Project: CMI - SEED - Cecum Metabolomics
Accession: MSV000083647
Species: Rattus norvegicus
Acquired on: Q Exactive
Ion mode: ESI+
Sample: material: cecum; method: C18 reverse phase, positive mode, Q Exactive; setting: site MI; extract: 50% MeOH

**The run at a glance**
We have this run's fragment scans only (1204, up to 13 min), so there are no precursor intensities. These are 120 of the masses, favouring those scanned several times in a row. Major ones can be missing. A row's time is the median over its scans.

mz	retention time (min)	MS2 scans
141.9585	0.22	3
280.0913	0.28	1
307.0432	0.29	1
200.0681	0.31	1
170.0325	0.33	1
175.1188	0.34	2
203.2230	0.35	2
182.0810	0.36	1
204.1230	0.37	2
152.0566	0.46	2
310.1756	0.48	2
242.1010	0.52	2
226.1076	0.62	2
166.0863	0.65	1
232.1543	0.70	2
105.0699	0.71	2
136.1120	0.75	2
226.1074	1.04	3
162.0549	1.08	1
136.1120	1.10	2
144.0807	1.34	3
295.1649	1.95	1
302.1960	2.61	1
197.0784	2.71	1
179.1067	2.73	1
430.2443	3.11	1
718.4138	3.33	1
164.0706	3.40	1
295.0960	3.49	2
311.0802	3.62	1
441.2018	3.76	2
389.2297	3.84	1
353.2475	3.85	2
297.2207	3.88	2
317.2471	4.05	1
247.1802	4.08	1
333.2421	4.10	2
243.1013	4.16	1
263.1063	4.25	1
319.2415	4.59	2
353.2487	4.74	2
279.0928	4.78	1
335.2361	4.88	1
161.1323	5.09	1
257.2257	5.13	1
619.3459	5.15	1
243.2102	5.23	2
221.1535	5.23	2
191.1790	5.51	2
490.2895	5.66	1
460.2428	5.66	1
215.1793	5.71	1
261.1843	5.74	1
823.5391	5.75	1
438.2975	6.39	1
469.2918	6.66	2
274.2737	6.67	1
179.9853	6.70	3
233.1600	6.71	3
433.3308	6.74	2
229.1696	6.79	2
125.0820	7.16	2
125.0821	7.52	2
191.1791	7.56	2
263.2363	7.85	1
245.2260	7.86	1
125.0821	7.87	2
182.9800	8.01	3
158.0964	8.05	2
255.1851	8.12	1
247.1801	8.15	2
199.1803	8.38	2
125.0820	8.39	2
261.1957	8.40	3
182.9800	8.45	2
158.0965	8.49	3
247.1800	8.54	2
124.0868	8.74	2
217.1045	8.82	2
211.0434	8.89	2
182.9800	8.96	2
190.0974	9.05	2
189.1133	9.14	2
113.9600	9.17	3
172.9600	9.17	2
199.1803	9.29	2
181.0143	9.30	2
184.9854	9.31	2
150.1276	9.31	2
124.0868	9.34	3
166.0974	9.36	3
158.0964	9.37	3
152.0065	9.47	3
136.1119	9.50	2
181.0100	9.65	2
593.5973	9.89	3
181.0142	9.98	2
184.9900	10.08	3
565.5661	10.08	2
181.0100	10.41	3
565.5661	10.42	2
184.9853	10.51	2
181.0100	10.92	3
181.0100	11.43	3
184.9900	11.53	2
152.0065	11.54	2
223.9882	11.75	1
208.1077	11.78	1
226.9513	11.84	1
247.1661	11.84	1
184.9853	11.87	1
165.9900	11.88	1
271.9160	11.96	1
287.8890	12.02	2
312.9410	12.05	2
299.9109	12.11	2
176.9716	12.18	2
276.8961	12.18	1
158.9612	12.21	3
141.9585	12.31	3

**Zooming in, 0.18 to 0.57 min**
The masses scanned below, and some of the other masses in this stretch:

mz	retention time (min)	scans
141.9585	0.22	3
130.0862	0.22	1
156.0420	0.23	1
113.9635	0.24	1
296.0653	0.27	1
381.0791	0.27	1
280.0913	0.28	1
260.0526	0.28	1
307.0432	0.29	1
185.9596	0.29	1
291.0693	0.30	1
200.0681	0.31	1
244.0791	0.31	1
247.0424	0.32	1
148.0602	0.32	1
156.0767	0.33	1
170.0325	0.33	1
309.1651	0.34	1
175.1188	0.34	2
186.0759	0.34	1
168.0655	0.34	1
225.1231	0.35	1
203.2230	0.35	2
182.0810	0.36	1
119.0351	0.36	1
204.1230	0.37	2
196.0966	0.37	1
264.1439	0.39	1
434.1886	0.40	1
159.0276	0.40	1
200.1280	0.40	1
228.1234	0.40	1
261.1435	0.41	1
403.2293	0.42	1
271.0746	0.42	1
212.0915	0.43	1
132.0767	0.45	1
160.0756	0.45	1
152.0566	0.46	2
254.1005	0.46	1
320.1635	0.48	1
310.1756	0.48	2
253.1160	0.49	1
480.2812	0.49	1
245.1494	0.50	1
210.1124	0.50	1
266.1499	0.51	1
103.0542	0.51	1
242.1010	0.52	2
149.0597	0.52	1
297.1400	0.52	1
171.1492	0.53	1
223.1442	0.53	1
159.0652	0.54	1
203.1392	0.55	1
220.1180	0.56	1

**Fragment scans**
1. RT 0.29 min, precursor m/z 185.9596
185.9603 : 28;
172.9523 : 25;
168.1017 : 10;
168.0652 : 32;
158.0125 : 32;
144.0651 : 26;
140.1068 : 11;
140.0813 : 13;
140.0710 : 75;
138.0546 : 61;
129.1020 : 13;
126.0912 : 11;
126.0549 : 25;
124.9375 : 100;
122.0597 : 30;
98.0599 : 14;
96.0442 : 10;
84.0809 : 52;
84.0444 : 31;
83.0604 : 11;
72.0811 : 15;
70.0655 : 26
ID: No confident match or formula.

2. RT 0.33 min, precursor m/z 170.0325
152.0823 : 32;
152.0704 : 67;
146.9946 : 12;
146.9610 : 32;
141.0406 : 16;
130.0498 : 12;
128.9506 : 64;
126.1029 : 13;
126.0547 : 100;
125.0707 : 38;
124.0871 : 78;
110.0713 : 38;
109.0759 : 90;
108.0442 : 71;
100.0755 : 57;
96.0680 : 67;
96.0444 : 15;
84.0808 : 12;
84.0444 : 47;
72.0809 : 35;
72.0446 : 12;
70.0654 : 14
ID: Likely inorganic or metal-containing ion. This scan alone may not settle the call. Confidence 0.78.

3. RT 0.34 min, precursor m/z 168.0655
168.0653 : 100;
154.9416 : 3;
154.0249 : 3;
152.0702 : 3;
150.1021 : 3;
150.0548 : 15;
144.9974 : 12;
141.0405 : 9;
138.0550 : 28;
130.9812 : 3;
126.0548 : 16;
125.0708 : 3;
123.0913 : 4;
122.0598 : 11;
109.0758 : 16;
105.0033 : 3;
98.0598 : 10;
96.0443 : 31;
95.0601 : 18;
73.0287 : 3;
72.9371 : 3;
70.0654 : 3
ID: Tentative composition C8H10NO3+. Confidence 0.70.
Peak assignments: 70.0654 = C4H8N+; 73.0287 = C3H5O2+; 96.0443 = C5H6NO+; 98.0598 = C5H8NO+; 122.0598 = C7H8NO+; 126.0548 = C6H8NO2+; 138.0550 = C7H8NO2+; 150.0548 = C8H8NO2+; 168.0653 = precursor

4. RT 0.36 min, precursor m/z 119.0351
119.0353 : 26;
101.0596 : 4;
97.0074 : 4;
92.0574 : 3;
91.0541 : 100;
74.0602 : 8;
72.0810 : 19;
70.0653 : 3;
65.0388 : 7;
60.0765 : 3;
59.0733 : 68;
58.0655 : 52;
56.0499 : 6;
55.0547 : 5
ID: Ion formula C5H3N4+; adduct and structure open. This ion alone may not settle the call.

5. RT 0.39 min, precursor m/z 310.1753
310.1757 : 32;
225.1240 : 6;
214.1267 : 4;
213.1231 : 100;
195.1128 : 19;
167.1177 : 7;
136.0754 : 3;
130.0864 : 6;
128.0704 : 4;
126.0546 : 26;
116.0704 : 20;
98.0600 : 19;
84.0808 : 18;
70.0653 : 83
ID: Likely Pro-Pro-Pro, O=C(O)C1CCCN1C(=O)C1CCCN1C(=O)C1CCCN1 or a close isomer (C15H23N3O4, [M+H]+). Confidence 0.78.
Peak assignments: 70.0653 = C4H8N+; 84.0808 = C5H10N+; 98.0600 = C5H8NO+; 116.0704 = C5H10NO2+; 126.0546 = C6H8NO2+; 130.0864 = C6H12NO2+; 167.1177 = C9H15N2O+; 195.1128 = C10H15N2O2+; 213.1231 = C10H17N2O3+; 225.1240 = C11H17N2O3+; 310.1757 = precursor

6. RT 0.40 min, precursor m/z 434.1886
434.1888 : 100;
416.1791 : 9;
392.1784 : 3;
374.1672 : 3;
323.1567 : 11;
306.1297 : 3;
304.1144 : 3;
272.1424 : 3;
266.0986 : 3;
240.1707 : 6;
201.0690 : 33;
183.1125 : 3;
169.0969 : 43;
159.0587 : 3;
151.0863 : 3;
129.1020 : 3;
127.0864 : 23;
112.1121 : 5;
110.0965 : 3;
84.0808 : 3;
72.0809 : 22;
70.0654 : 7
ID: C17H32N5O4S2+; most likely C17H31N5O4S2 as [M+H]+. No structure assigned. Confidence 0.86.
Peak assignments: 70.0654 = C4H8N+; 72.0809 = C4H10N+; 84.0808 = C5H10N+; 110.0965 = C7H12N+; 112.1121 = C7H14N+; 127.0864 = C6H11N2O+; 129.1020 = C6H13N2O+; 151.0863 = C8H11N2O+; 159.0587 = C6H11N2OS+; 169.0969 = C8H13N2O2+; 183.1125 = C9H15N2O2+; 240.1707 = C12H22N3O2+; 266.0986 = C9H20N3O2S2+; 272.1424 = C12H22N3O2S+; 304.1144 = C12H22N3O2S2+; 306.1297 = C12H24N3O2S2+; 323.1567 = C12H27N4O2S2+; 374.1672 = C15H28N5O2S2+; 392.1784 = C15H30N5O3S2+; 416.1791 = C17H30N5O3S2+; 434.1888 = precursor

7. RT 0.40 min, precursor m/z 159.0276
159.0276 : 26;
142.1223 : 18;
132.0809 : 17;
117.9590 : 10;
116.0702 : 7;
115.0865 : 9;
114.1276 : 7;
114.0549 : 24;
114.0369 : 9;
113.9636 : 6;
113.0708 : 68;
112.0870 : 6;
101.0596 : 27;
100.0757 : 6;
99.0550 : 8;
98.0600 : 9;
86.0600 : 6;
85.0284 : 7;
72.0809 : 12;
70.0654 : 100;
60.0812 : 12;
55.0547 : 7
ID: Tentative composition C5H4N4NaO+. Possibly formed in the source. Much of the strong signal is not assigned to this ion.

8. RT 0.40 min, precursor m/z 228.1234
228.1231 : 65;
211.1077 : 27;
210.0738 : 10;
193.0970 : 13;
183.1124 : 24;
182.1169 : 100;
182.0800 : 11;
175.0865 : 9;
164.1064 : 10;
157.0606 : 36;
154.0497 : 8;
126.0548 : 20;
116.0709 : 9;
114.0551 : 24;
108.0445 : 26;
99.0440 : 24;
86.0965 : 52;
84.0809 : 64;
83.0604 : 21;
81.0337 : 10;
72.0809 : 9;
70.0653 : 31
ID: C11H18NO4+; most likely C11H17NO4 as [M+H]+. No structure assigned. Confidence 0.73.
Peak assignments: 70.0653 = C4H8N+; 72.0809 = C4H10N+; 81.0337 = C5H5O+; 84.0809 = C5H10N+; 86.0965 = C5H12N+; 99.0440 = C5H7O2+; 108.0445 = C6H6NO+; 114.0551 = C5H8NO2+; 116.0709 = C5H10NO2+; 126.0548 = C6H8NO2+; 154.0497 = C7H8NO3+; 164.1064 = C10H14NO+; 182.1169 = C10H16NO2+; 228.1231 = precursor
Structure candidates for C11H17NO4 [M+H]+, most likely first: CCC(C)C(NC(=O)C=CC(C)=O)C(=O)O (in silico), p=15%; CC(=O)C=CC(=O)NC(CC(C)C)C(=O)O (in silico), p=4%; something else, p=81%

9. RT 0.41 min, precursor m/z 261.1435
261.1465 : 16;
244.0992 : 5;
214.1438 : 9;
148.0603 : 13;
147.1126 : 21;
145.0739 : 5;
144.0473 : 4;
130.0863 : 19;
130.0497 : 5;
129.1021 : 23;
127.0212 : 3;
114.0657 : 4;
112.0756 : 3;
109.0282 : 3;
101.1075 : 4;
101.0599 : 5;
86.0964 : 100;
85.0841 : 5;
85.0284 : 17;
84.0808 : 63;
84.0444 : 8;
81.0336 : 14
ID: Likely Leu-Glu, CC(C)CC(N)C(=O)NC(CCC(=O)O)C(=O)O or a close isomer (C11H20N2O5, [M+H]+). Confidence 0.76.
Peak assignments: 81.0336 = C5H5O+; 84.0444 = C4H6NO+; 84.0808 = C5H10N+; 85.0284 = C4H5O2+; 86.0964 = C5H12N+; 101.0599 = C5H9O2+; 129.1021 = C6H13N2O+; 130.0497 = C5H8NO3+; 130.0863 = C6H12NO2+; 147.1126 = C6H15N2O2+; 148.0603 = C5H10NO4+; 261.1465 = precursor
Structure candidates for C11H20N2O5 [M+H]+, most likely first: Leu-Glu, CC(C)CC(N)C(=O)NC(CCC(=O)O)C(=O)O, p=18%; Isoleucylglutamate, CCC(C)C(N)C(=O)NC(CCC(=O)O)C(=O)O, p=4%; something else, p=78%

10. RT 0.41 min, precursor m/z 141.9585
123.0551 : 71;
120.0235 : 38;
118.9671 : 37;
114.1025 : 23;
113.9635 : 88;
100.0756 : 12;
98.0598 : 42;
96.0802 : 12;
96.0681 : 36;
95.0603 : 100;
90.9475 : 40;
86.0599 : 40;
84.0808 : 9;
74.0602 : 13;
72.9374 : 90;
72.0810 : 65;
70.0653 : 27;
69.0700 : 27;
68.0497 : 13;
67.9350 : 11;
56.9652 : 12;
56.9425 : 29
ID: Likely iron adduct ion: FeC3H4NO2+. This scan alone may not settle the call. Confidence 0.94.

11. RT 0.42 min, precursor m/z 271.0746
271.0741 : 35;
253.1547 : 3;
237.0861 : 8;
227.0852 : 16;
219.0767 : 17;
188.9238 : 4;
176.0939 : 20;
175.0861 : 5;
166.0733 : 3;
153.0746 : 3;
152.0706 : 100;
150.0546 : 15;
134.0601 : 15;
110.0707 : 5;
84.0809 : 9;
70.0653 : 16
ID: Tentative composition C11H15N2O4S+. Confidence 0.72.
Peak assignments: 70.0653 = C4H8N+; 84.0809 = C5H10N+; 134.0601 = C8H8NO+; 150.0546 = C8H8NO2+; 152.0706 = C8H10NO2+; 175.0861 = C10H11N2O+; 176.0939 = C10H12N2O+•; 219.0767 = C11H11N2O3+; 227.0852 = C10H15N2O2S+; 237.0861 = C11H13N2O4+; 271.0741 = precursor
Structure candidates for C11H14N2O4S [M+H]+, most likely first: Cc1ncc(CO)c(C2NC(C(=O)O)CS2)c1O, p=33%; something else, p=67%

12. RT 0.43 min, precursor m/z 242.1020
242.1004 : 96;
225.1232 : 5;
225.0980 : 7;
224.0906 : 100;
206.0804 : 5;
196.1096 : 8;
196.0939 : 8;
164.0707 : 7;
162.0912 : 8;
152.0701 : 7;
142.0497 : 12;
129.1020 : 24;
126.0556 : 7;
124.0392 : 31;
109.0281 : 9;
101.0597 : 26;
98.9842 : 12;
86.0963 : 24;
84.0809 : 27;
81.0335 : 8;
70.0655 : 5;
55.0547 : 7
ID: Formula candidates: C11H16NO5+ 0.91. The first would be C11H15NO5 as [M+H]+. Assuming C11H16NO5+: assigned ions: 224.0906 C11H14NO4+, 206.0804 C11H12NO3+, 164.0707 C9H10NO2+, 162.0912 C10H12NO+, 152.0701 C8H10NO2+, 142.0497 C6H8NO3+, 126.0556 C6H8NO2+, 124.0392 C6H6NO2+, 109.0281 C6H5O2+, 101.0597 C5H9O2+, 86.0963 C5H12N+, 84.0809 C5H10N+, 81.0335 C5H5O+, 70.0655 C4H8N+, 55.0547 C4H7+. Precursor loses H2O to 224.0906.

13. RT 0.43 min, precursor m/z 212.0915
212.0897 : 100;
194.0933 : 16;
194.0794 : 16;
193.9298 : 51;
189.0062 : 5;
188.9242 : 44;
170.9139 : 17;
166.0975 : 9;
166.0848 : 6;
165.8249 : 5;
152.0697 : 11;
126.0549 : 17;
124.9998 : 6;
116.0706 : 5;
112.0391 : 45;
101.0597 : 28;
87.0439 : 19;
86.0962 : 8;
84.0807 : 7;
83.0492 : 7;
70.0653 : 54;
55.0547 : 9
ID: Precursor loses C2H4O2 to 152.0697, C5H7NO3 to 83.0492. Low-mass fragments fit 166.0975 C8H12N3O+, 126.0549 C6H8NO2+, 116.0706 C5H10NO2+, 112.0391 C5H6NO2+, 101.0597 C5H9O2+, 87.0439 C4H7O2+, 86.0962 C5H12N+, 84.0807 C5H10N+, 83.0492 C5H7O+, 70.0653 C4H8N+, 55.0547 C4H7+.

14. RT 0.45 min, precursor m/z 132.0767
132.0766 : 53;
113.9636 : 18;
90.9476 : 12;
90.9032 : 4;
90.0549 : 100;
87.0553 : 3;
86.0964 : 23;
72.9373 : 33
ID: [M+H]+ of C4H9N3O2, probably Creatine, CN(CC(=O)O)C(=N)N. Confidence 0.87.
Peak assignments: 90.0549 = C3H8NO2+; 132.0766 = precursor
Structure candidates for C4H9N3O2 [M+H]+, most likely first: Creatine, CN(CC(=O)O)C(=N)N, p=87%; something else, p=13%

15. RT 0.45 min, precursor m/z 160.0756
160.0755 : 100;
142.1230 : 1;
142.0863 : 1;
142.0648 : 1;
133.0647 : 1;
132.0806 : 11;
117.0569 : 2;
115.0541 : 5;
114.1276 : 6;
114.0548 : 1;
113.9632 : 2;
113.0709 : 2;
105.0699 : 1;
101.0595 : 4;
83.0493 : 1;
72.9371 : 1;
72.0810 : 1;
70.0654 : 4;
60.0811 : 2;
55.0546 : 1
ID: C10H10NO+; most likely C10H9NO as [M+H]+. No structure assigned.

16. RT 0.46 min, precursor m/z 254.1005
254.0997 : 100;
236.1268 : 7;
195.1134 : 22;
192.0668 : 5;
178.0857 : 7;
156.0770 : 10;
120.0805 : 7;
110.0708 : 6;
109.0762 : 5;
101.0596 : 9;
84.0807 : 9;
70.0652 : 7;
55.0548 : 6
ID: Tentative composition C10H17NNaO5+. This ion alone may not settle the call. Confidence 0.51.
Peak assignments: 55.0548 = C4H7+; 70.0652 = C4H8N+; 84.0807 = C5H10N+; 101.0596 = C5H9O2+; 120.0805 = C8H10N+; 178.0857 = C10H12NO2+; 254.0997 = precursor

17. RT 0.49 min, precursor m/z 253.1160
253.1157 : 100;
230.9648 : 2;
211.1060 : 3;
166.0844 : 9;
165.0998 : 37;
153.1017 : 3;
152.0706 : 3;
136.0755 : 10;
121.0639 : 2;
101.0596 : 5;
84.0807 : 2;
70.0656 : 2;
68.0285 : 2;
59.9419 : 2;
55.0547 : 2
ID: [M+Na]+ of C10H18N2O4, probably N,N'-Diacetyl-lysine, CC(=O)NCCCCC(NC(C)=O)C(=O)O. Confidence 0.73.
Peak assignments: 55.0547 = C4H7+; 70.0656 = C4H8N+; 84.0807 = C5H10N+; 101.0596 = C5H9O2+; 121.0639 = C8H9O+; 136.0755 = C8H10NO+; 152.0706 = C8H10NO2+; 153.1017 = C8H13N2O+; 165.0998 = C7H14N2NaO+; 166.0844 = C7H13NNaO2+; 211.1060 = C8H16N2NaO3+; 253.1157 = precursor
Structure candidates for C10H18N2O4 [M+Na]+, most likely first: N,N'-Diacetyl-lysine, CC(=O)NCCCCC(NC(C)=O)C(=O)O, p=73%; something else, p=27%

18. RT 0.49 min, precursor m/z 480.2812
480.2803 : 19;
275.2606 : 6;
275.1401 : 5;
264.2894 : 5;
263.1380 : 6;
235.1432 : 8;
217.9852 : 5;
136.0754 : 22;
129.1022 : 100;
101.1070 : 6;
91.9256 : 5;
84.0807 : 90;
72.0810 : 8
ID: Formula candidates: C23H38N5O6+ 0.12. Low-mass fragments fit 136.0754 C8H10NO+, 129.1022 C6H13N2O+, 101.1070 C5H13N2+, 84.0807 C5H10N+, 72.0810 C4H10N+.

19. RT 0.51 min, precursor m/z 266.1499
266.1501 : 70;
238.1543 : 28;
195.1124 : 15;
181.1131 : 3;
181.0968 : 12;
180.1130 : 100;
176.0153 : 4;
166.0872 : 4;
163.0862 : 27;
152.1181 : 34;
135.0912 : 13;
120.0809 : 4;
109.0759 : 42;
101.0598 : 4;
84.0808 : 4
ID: Tentative composition C13H20N3O3+. This ion alone may not settle the call. Confidence 0.61.
Peak assignments: 84.0808 = C5H10N+; 101.0598 = C5H9O2+; 109.0759 = C6H9N2+; 120.0809 = C8H10N+; 135.0912 = C8H11N2+; 152.1181 = C8H14N3+; 163.0862 = C9H11N2O+; 180.1130 = C9H14N3O+; 181.0968 = C9H13N2O2+; 195.1124 = C10H15N2O2+; 238.1543 = C12H20N3O2+; 266.1501 = precursor

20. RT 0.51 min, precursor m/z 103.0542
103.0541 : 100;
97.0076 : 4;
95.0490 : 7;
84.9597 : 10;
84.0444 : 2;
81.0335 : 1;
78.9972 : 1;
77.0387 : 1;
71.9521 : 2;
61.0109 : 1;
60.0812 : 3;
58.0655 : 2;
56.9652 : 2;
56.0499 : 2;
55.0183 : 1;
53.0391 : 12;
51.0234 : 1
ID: Ion formula C8H7+; adduct and structure open. This scan alone may not settle the call.

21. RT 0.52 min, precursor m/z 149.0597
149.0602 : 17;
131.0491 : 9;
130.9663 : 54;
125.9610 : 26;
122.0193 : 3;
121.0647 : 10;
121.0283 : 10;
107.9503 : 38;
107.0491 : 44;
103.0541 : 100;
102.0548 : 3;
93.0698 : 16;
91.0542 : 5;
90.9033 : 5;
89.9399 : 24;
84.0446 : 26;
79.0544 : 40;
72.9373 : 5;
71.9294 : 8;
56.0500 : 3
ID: C9H9O2+; most likely C9H8O2 as [M+H]+. No structure assigned. Confidence 0.87.
Peak assignments: 79.0544 = C6H7+; 91.0542 = C7H7+; 93.0698 = C7H9+; 103.0541 = C8H7+; 107.0491 = C7H7O+; 121.0283 = C7H5O2+; 121.0647 = C8H9O+; 131.0491 = C9H7O+; 149.0602 = precursor

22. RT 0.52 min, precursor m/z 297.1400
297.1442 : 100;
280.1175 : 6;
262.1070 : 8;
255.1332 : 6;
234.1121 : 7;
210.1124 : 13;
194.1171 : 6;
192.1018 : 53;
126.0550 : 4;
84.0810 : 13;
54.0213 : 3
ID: Low-mass fragments fit 126.0550 C6H8NO2+, 84.0810 C5H10N+.

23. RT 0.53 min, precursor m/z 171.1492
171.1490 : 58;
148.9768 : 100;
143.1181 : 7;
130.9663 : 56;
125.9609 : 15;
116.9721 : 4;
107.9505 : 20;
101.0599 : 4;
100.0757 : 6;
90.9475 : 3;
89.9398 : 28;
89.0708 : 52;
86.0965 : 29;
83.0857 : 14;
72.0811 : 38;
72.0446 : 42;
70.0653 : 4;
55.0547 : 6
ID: Tentative composition C9H19N2O+.

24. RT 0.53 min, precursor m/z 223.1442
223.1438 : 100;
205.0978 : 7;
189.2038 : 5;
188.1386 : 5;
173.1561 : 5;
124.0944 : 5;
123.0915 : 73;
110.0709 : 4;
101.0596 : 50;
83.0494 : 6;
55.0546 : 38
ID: Tentative composition C12H19N2O2+. Confidence 0.84.
Peak assignments: 55.0546 = C4H7+; 83.0494 = C5H7O+; 101.0596 = C5H9O2+; 123.0915 = C7H11N2+; 223.1438 = precursor

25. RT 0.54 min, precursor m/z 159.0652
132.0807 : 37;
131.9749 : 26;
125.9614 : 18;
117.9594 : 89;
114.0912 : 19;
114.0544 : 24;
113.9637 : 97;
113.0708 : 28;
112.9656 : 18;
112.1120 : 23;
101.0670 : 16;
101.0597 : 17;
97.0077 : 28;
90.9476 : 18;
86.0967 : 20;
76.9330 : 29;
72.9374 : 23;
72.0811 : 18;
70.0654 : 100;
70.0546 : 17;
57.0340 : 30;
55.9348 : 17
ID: Low-mass fragments fit 114.0544 C5H8NO2+, 113.0708 C5H9N2O+, 101.0597 C5H9O2+, 57.0340 C3H5O+.

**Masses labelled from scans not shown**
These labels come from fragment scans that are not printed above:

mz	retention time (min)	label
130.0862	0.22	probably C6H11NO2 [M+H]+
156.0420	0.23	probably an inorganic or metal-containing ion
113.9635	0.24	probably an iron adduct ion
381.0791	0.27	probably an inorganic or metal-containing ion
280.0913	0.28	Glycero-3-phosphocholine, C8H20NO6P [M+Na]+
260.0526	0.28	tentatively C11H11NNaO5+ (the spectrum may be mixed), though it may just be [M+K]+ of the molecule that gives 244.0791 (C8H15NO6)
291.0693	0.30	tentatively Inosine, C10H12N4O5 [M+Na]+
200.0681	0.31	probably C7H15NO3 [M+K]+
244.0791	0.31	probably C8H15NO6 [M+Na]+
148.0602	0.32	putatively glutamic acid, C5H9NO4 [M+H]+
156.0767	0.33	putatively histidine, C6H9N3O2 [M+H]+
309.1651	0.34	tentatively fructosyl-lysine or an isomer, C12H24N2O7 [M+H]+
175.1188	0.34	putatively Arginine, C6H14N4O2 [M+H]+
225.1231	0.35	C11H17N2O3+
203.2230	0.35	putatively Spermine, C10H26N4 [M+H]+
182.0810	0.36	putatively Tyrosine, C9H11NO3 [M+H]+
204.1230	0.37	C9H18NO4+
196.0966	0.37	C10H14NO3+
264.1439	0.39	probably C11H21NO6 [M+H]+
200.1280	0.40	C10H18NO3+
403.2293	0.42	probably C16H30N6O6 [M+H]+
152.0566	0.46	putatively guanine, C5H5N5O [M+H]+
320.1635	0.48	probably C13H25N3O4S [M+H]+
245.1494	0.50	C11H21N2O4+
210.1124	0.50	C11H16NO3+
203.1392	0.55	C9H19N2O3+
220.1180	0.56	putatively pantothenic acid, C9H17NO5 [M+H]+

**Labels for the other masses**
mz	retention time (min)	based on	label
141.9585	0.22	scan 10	probably an iron adduct ion
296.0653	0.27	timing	probably [M+K]+ of the molecule that gives 280.0913 (Glycero-3-phosphocholine)
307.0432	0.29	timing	probably [M+K]+ of the molecule that gives 291.0693 (tentatively Inosine)
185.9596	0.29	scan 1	unknown
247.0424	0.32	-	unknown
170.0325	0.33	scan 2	probably an inorganic or metal-containing ion
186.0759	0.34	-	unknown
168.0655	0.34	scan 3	tentatively C8H10NO3+
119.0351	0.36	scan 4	probably C5H3N4+
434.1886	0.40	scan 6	probably C17H31N5O4S2 [M+H]+
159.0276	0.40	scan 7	tentatively C5H4N4NaO+ (the spectrum may be mixed)
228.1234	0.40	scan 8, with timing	probably [M+H-2H2O]+ of the molecule that gives 264.1439 (C11H21NO6)
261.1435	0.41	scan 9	likely Leu-Glu or an isomer, C11H20N2O5 [M+H]+
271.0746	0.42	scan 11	tentatively C11H15N2O4S+
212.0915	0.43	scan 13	unknown
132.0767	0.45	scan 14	likely Creatine, C4H9N3O2 [M+H]+
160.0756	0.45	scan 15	probably C10H9NO [M+H]+
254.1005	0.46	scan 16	tentatively C10H17NNaO5+
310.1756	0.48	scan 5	likely Pro-Pro-Pro or an isomer, C15H23N3O4 [M+H]+
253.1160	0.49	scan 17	likely N,N'-Diacetyl-lysine, C10H18N2O4 [M+Na]+
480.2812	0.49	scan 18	unknown
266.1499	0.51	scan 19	tentatively C13H20N3O3+
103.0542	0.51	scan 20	probably C8H7+
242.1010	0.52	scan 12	unknown
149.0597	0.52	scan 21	probably C9H8O2 [M+H]+
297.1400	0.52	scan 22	unknown
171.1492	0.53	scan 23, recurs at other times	tentatively C9H19N2O+ (perhaps background, or a peak's tail)
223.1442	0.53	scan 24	tentatively C12H19N2O2+
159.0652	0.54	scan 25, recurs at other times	unknown (perhaps background, or a peak's tail)

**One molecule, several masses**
- At 0.28 min, 2 masses probably come from one molecule, Glycero-3-phosphocholine (C8H20NO6P): 280.0913 [M+Na]+ and 296.0653 [M+K]+.
- At 0.30 min, 2 masses probably come from one molecule, tentatively Inosine (C10H12N4O5): 291.0693 [M+Na]+ and 307.0432 [M+K]+.
- At 0.39 min, 2 masses probably come from one molecule, C11H21NO6: 264.1439 [M+H]+ and 228.1234 [M+H-2H2O]+.